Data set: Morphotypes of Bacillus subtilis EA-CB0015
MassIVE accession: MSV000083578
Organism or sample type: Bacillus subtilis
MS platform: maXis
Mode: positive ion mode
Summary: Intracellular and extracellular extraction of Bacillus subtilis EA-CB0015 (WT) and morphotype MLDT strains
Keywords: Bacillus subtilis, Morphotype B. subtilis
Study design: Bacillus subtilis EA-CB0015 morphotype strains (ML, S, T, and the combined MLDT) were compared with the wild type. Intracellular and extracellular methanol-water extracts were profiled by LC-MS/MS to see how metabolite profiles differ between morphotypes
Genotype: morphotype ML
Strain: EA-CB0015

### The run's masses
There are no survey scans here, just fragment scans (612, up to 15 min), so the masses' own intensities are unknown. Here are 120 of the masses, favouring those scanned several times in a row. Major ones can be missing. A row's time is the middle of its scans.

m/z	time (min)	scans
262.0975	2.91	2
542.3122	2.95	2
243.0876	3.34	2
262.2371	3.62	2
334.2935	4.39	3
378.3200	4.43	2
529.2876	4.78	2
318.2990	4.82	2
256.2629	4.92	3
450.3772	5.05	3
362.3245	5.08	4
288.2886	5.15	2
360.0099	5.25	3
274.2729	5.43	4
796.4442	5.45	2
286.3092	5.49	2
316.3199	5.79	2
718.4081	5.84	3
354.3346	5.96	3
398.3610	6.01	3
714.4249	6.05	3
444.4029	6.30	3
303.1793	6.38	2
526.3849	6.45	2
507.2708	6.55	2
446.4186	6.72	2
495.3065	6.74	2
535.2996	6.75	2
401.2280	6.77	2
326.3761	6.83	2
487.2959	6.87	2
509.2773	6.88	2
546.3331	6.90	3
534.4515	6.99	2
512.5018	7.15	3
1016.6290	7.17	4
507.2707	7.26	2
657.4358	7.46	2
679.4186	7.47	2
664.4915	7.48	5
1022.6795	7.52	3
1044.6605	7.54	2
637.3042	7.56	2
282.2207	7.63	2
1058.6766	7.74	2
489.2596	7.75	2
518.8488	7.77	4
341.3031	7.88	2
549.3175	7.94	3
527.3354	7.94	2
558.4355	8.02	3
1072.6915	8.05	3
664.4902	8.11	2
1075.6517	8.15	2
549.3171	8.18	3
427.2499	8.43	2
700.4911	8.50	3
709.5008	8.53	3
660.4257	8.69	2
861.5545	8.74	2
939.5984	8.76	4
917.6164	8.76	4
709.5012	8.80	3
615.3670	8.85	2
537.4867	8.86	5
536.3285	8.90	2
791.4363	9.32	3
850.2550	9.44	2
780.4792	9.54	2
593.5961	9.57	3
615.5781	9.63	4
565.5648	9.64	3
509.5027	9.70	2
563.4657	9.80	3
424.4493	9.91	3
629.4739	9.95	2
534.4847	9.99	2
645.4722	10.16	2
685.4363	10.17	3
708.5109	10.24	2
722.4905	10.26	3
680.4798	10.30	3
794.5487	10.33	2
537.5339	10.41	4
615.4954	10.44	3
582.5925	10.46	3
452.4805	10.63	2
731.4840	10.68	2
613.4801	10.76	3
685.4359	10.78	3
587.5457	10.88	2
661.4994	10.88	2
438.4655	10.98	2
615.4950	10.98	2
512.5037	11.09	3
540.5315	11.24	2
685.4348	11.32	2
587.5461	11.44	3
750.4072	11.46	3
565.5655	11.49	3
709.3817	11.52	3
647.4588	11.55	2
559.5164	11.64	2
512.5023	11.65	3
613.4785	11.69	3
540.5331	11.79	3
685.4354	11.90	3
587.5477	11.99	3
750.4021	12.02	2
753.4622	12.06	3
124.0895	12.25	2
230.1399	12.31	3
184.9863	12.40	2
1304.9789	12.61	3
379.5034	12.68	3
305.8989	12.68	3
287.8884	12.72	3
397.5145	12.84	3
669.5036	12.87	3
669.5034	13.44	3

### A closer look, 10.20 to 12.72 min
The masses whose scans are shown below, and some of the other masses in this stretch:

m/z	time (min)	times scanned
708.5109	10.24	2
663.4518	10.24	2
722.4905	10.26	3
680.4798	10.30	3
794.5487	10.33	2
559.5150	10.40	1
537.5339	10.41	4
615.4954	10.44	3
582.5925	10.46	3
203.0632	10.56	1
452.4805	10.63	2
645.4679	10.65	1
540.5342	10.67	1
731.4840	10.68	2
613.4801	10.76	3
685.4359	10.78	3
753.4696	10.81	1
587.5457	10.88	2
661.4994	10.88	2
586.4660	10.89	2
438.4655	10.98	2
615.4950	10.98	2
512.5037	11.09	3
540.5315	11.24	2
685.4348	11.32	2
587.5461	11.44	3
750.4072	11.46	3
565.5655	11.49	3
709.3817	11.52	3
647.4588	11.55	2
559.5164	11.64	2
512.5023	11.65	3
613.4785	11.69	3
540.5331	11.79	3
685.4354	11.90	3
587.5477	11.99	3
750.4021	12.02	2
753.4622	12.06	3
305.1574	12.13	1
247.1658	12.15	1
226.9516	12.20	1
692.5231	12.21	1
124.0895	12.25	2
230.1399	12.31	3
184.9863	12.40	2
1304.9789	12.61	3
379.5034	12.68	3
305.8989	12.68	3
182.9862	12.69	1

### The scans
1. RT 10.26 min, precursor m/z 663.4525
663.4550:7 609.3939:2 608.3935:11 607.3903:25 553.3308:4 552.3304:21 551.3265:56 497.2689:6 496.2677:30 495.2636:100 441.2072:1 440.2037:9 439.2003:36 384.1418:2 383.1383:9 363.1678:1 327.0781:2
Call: Putatively Tris(2,4-di-tert-butylphenyl)phosphate (C42H63O4P, [M+H]+): CC(C)(C)c1ccc(OP(=O)(Oc2ccc(C(C)(C)C)cc2C(C)(C)C)Oc2ccc(C(C)(C)C)cc2C(C)(C)C)c(C(C)(C)C)c1. Class: Organic acids and derivatives > Organic phosphoric acids and derivatives.
Peak assignments:
m/z 663.4550 precursor
m/z 607.3903 C38H56O4P+ loss of C4H8
m/z 551.3265 C34H48O4P+ loss of C8H16
m/z 495.2636 C30H40O4P+ loss of C12H24
m/z 383.1383 C22H24O4P+
m/z 327.0781 C18H16O4P+

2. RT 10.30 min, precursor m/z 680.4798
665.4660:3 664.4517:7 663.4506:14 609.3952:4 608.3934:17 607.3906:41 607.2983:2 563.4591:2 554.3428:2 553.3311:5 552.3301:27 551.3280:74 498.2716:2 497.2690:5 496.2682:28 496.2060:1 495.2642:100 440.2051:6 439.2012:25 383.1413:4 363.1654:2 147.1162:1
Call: Comes out with scan 1, and together they fit one molecule, C42H63O4P, as [M+H]+ there and [M+NH4]+ here. So this ion is probably C42H67NO4P+.
Peak assignments:
m/z 663.4506 C42H64O4P+ loss of NH3
m/z 607.3906 C38H56O4P+ loss of C4H11N
m/z 551.3280 C34H48O4P+ loss of C8H19N
m/z 495.2642 C30H40O4P+ loss of C12H27N
m/z 439.2012 C26H32O4P+
m/z 383.1413 C22H24O4P+

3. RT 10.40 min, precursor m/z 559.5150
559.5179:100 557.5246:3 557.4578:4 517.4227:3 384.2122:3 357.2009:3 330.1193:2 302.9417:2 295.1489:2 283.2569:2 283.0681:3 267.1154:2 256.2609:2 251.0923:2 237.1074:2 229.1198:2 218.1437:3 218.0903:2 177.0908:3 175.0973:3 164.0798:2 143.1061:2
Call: Ion formula C34H68N2NaO2+; adduct and structure open. This ion alone may not settle the call.

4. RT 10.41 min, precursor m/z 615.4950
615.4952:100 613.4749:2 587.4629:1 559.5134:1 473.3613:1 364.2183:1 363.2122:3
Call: Neutral losses: C2H4 to 587.4629. Formula candidates: C34H67N2O7+, score 0.16. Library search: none.

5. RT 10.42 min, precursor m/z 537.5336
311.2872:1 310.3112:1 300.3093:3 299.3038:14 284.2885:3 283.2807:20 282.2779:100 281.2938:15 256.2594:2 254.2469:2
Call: [M+H]+ of C34H68N2O2; a weak lead is N-[2-(hexadecanoylamino)ethyl]hexadecanamide, CCCCCCCCCCCCCCCC(=O)NCCNC(=O)CCCCCCCCCCCCCCC or something close to it. (p = 0.68).
Peak assignments:
m/z 299.3038 C18H39N2O+
m/z 282.2779 C18H36NO+
m/z 281.2938 C18H37N2+

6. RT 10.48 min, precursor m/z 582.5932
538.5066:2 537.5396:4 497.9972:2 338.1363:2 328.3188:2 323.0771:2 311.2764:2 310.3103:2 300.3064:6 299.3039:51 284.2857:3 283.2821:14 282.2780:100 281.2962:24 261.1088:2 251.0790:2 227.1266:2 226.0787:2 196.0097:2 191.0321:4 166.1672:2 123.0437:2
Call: [M+NH4]+ of C36H72N2O2; a weak lead is N-[2-(hexadecanoylamino)ethyl]octadecanamide, CCCCCCCCCCCCCCCCCC(=O)NCCNC(=O)CCCCCCCCCCCCCCC or something close to it. (p = 0.69).
Peak assignments:
m/z 537.5396 C34H69N2O2+ loss of C2H7N
m/z 299.3039 C18H39N2O+
m/z 282.2780 C18H36NO+
m/z 281.2962 C18H37N2+

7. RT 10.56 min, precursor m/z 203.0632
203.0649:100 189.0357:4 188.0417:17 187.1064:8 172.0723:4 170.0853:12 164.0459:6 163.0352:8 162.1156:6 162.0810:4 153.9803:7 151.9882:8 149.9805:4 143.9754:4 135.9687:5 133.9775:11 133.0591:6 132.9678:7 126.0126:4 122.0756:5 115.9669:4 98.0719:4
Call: Best ion formula, uncertain: C11H11N2S+. The call may need more than this one scan.

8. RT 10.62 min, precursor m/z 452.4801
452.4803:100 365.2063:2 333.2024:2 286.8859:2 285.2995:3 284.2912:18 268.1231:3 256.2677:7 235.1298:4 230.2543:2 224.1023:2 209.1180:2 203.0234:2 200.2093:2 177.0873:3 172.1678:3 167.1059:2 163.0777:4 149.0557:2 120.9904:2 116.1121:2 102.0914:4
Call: Best ion formula, uncertain: C30H62NO+. A better scan would help confirm this.

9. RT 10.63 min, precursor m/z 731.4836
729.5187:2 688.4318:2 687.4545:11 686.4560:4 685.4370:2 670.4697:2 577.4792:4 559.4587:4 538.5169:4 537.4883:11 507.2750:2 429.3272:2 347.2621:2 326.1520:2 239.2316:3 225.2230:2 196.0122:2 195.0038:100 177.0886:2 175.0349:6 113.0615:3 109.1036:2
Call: Likely formula C37H73O10P ([M+Na]+, ion C37H73NaO10P+). (p = 0.75). Likely class: Glycerophospholipids.
Peak assignments:
m/z 687.4545 C35H69NaO9P+ loss of C2H4O
m/z 195.0038 C3H9NaO6P+

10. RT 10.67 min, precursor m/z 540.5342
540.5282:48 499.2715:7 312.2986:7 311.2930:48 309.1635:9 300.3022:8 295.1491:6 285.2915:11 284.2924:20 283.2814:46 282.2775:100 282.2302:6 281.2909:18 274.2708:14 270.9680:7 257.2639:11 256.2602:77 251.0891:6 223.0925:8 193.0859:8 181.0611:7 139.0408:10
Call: Ion formula C34H70NO3+; adduct and structure open. A better scan would help confirm this.

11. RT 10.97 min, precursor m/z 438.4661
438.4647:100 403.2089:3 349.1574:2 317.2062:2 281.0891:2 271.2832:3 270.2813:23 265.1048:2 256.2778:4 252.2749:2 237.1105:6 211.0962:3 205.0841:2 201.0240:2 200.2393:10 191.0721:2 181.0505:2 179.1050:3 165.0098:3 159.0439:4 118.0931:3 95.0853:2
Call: Best ion formula, uncertain: C29H60NO+. (p = 0.79).
Peak assignments:
m/z 438.4647 precursor
m/z 270.2813 C17H36NO+ loss of C12H24
m/z 200.2393 C13H30N+
m/z 95.0853 C7H11+

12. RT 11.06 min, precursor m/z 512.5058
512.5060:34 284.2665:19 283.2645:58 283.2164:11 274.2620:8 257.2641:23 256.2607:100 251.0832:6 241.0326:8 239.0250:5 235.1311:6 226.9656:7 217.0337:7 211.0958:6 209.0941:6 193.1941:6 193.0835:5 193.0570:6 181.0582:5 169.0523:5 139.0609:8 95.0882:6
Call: Best ion formula, uncertain: C32H66NO3+. A better scan would help confirm this. Much of the strong signal is not assigned to this ion.

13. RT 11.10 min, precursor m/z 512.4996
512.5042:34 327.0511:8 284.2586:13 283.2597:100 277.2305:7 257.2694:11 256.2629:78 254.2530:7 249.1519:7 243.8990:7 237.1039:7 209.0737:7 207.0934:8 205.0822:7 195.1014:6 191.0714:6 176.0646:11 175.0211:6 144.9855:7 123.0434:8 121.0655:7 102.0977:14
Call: Best ion formula, uncertain: C32H66NO3+. A better scan would help confirm this.

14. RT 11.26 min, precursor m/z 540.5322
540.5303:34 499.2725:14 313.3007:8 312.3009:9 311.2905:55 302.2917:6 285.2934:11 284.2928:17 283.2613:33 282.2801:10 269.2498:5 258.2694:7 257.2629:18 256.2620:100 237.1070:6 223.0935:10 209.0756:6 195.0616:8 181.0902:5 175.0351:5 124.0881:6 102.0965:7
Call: Best ion formula, uncertain: C34H70NO3+. The call may need more than this one scan.

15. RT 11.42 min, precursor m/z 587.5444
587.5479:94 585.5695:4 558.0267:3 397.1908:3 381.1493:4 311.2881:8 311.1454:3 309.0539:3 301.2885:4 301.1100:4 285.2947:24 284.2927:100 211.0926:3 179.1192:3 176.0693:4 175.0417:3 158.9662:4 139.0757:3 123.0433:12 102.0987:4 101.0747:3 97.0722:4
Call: Best ion formula, uncertain: C36H72N2NaO2+. This ion alone may not settle the call.

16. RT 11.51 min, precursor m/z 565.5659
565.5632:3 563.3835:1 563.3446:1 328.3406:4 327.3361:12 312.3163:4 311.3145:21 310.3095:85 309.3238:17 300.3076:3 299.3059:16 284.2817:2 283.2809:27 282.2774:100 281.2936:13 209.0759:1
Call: [M+H]+ of C36H72N2O2; probably N-[2-(hexadecanoylamino)ethyl]octadecanamide, CCCCCCCCCCCCCCCCCC(=O)NCCNC(=O)CCCCCCCCCCCCCCC or a near isomer. (p = 0.73).
Peak assignments:
m/z 565.5632 precursor
m/z 327.3361 C20H43N2O+
m/z 310.3095 C20H40NO+
m/z 299.3059 C18H39N2O+
m/z 282.2774 C18H36NO+
m/z 281.2936 C18H37N2+

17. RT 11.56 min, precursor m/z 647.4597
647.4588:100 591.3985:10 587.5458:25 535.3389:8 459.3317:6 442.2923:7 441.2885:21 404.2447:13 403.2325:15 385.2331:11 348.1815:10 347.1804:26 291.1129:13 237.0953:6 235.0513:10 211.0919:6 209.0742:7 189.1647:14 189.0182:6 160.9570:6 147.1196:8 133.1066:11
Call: Ion formula C42H64O3P+; adduct and structure open. A better scan would help confirm this.

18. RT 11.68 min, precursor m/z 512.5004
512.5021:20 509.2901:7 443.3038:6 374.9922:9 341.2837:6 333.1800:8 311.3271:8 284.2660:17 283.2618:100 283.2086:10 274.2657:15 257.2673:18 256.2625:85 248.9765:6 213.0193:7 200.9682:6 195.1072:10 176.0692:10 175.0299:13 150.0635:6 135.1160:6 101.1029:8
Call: Ion formula C32H66NO3+; adduct and structure open. A better scan would help confirm this. (p = 0.96).
Peak assignments:
m/z 512.5021 precursor
m/z 283.2618 C18H35O2+
m/z 256.2625 C16H34NO+
m/z 135.1160 C10H15+

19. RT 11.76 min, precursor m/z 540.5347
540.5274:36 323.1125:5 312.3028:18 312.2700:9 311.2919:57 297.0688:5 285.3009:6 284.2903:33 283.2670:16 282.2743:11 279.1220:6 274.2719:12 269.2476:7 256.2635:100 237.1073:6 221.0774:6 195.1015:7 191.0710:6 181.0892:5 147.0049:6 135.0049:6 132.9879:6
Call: Best ion formula, uncertain: C34H70NO3+.

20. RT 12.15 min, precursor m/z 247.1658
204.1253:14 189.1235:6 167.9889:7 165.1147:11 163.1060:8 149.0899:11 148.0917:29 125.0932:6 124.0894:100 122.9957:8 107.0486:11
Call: Best ion formula, uncertain: C12H19N6+. A better scan would help confirm this. Much of the strong signal is not assigned to this ion.

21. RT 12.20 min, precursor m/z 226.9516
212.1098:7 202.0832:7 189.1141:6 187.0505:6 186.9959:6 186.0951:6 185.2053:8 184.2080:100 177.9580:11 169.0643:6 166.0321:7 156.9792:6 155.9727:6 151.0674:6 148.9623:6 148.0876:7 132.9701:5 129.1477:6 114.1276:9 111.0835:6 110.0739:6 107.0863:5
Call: Formula: undetermined. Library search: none.

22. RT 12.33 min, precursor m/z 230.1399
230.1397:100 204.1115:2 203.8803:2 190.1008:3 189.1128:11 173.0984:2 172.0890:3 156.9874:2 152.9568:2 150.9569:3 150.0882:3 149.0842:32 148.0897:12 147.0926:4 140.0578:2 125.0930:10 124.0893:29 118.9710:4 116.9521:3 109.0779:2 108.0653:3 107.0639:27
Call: Best ion formula, uncertain: C12H16N5+. A better scan would help confirm this.

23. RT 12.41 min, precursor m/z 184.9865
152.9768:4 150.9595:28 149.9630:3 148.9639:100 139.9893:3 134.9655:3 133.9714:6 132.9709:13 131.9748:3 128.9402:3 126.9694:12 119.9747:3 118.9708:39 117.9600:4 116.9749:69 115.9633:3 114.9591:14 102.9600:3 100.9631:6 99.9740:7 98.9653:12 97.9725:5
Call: Likely inorganic or metal-containing ion. (p = 0.80)

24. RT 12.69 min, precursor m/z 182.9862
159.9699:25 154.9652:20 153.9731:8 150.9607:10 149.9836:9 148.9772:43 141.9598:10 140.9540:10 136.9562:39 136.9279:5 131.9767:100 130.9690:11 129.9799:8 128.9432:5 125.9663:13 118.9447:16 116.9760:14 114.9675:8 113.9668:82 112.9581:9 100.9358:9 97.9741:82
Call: Likely inorganic or metal-containing ion. (p = 0.80)

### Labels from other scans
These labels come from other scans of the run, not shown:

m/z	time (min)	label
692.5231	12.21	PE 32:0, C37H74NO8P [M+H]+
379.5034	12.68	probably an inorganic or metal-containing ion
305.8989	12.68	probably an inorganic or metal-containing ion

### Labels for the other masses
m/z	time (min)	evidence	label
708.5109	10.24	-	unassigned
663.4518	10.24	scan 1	putatively Tris(2,4-di-tert-butylphenyl)phosphate, C42H63O4P [M+H]+, usually a lab contaminant
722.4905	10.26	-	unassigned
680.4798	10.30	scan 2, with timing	probably [M+NH4]+ of the molecule that gives 663.4518 (putatively Tris(2,4-di-tert-butylphenyl)phosphate), usually a lab contaminant
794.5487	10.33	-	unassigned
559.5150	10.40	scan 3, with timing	probably [M+Na]+ of the molecule that gives 537.5339 (tentatively N-[2-(hexadecanoylamino)ethyl]hexadecanamide or an isomer), usually a lab contaminant
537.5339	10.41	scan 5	tentatively N-[2-(hexadecanoylamino)ethyl]hexadecanamide or an isomer, C34H68N2O2 [M+H]+, usually a lab contaminant
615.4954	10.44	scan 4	unassigned
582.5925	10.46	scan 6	tentatively N-[2-(hexadecanoylamino)ethyl]octadecanamide or an isomer, C36H72N2O2 [M+NH4]+, usually a lab contaminant
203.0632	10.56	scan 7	tentatively C11H11N2S+
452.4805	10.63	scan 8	tentatively C30H62NO+
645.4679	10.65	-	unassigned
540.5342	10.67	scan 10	probably C34H70NO3+
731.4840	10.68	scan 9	probably C37H73O10P [M+Na]+
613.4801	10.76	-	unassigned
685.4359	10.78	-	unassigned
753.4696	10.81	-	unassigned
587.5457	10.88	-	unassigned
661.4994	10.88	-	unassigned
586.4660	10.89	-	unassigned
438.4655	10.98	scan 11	tentatively C29H60NO+
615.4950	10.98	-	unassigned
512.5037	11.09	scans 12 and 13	tentatively C32H66NO3+ (the spectrum may be mixed)
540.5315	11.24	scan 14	tentatively C34H70NO3+
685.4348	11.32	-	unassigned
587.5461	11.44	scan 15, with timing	probably [M+Na]+ of the molecule that gives 565.5655 (likely N-[2-(hexadecanoylamino)ethyl]octadecanamide or an isomer), usually a lab contaminant
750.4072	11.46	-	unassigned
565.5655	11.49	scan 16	likely N-[2-(hexadecanoylamino)ethyl]octadecanamide or an isomer, C36H72N2O2 [M+H]+, usually a lab contaminant
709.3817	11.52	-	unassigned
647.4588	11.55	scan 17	probably C42H64O3P+
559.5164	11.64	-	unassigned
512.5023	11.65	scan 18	probably C32H66NO3+
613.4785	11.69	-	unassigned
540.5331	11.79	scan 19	tentatively C34H70NO3+
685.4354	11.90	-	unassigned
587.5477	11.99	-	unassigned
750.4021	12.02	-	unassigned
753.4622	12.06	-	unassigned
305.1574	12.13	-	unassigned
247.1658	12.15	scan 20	tentatively C12H19N6+ (the spectrum may be mixed)
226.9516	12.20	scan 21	unassigned
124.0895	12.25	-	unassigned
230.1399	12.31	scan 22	tentatively C12H16N5+
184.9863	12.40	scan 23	probably an inorganic or metal-containing ion
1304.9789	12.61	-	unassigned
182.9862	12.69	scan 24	probably an inorganic or metal-containing ion

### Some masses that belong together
- At 10.24 min, 2 masses probably come from one molecule, putatively Tris(2,4-di-tert-butylphenyl)phosphate (C42H63O4P), usually a lab contaminant: 663.4518 [M+H]+ and 680.4798 [M+NH4]+.
- At 10.41 min, 2 masses probably come from one molecule, tentatively N-[2-(hexadecanoylamino)ethyl]hexadecanamide or an isomer (C34H68N2O2), usually a lab contaminant: 537.5339 [M+H]+ and 559.5150 [M+Na]+.
- At 11.49 min, 2 masses probably come from one molecule, likely N-[2-(hexadecanoylamino)ethyl]octadecanamide or an isomer (C36H72N2O2), usually a lab contaminant: 565.5655 [M+H]+ and 587.5461 [M+Na]+.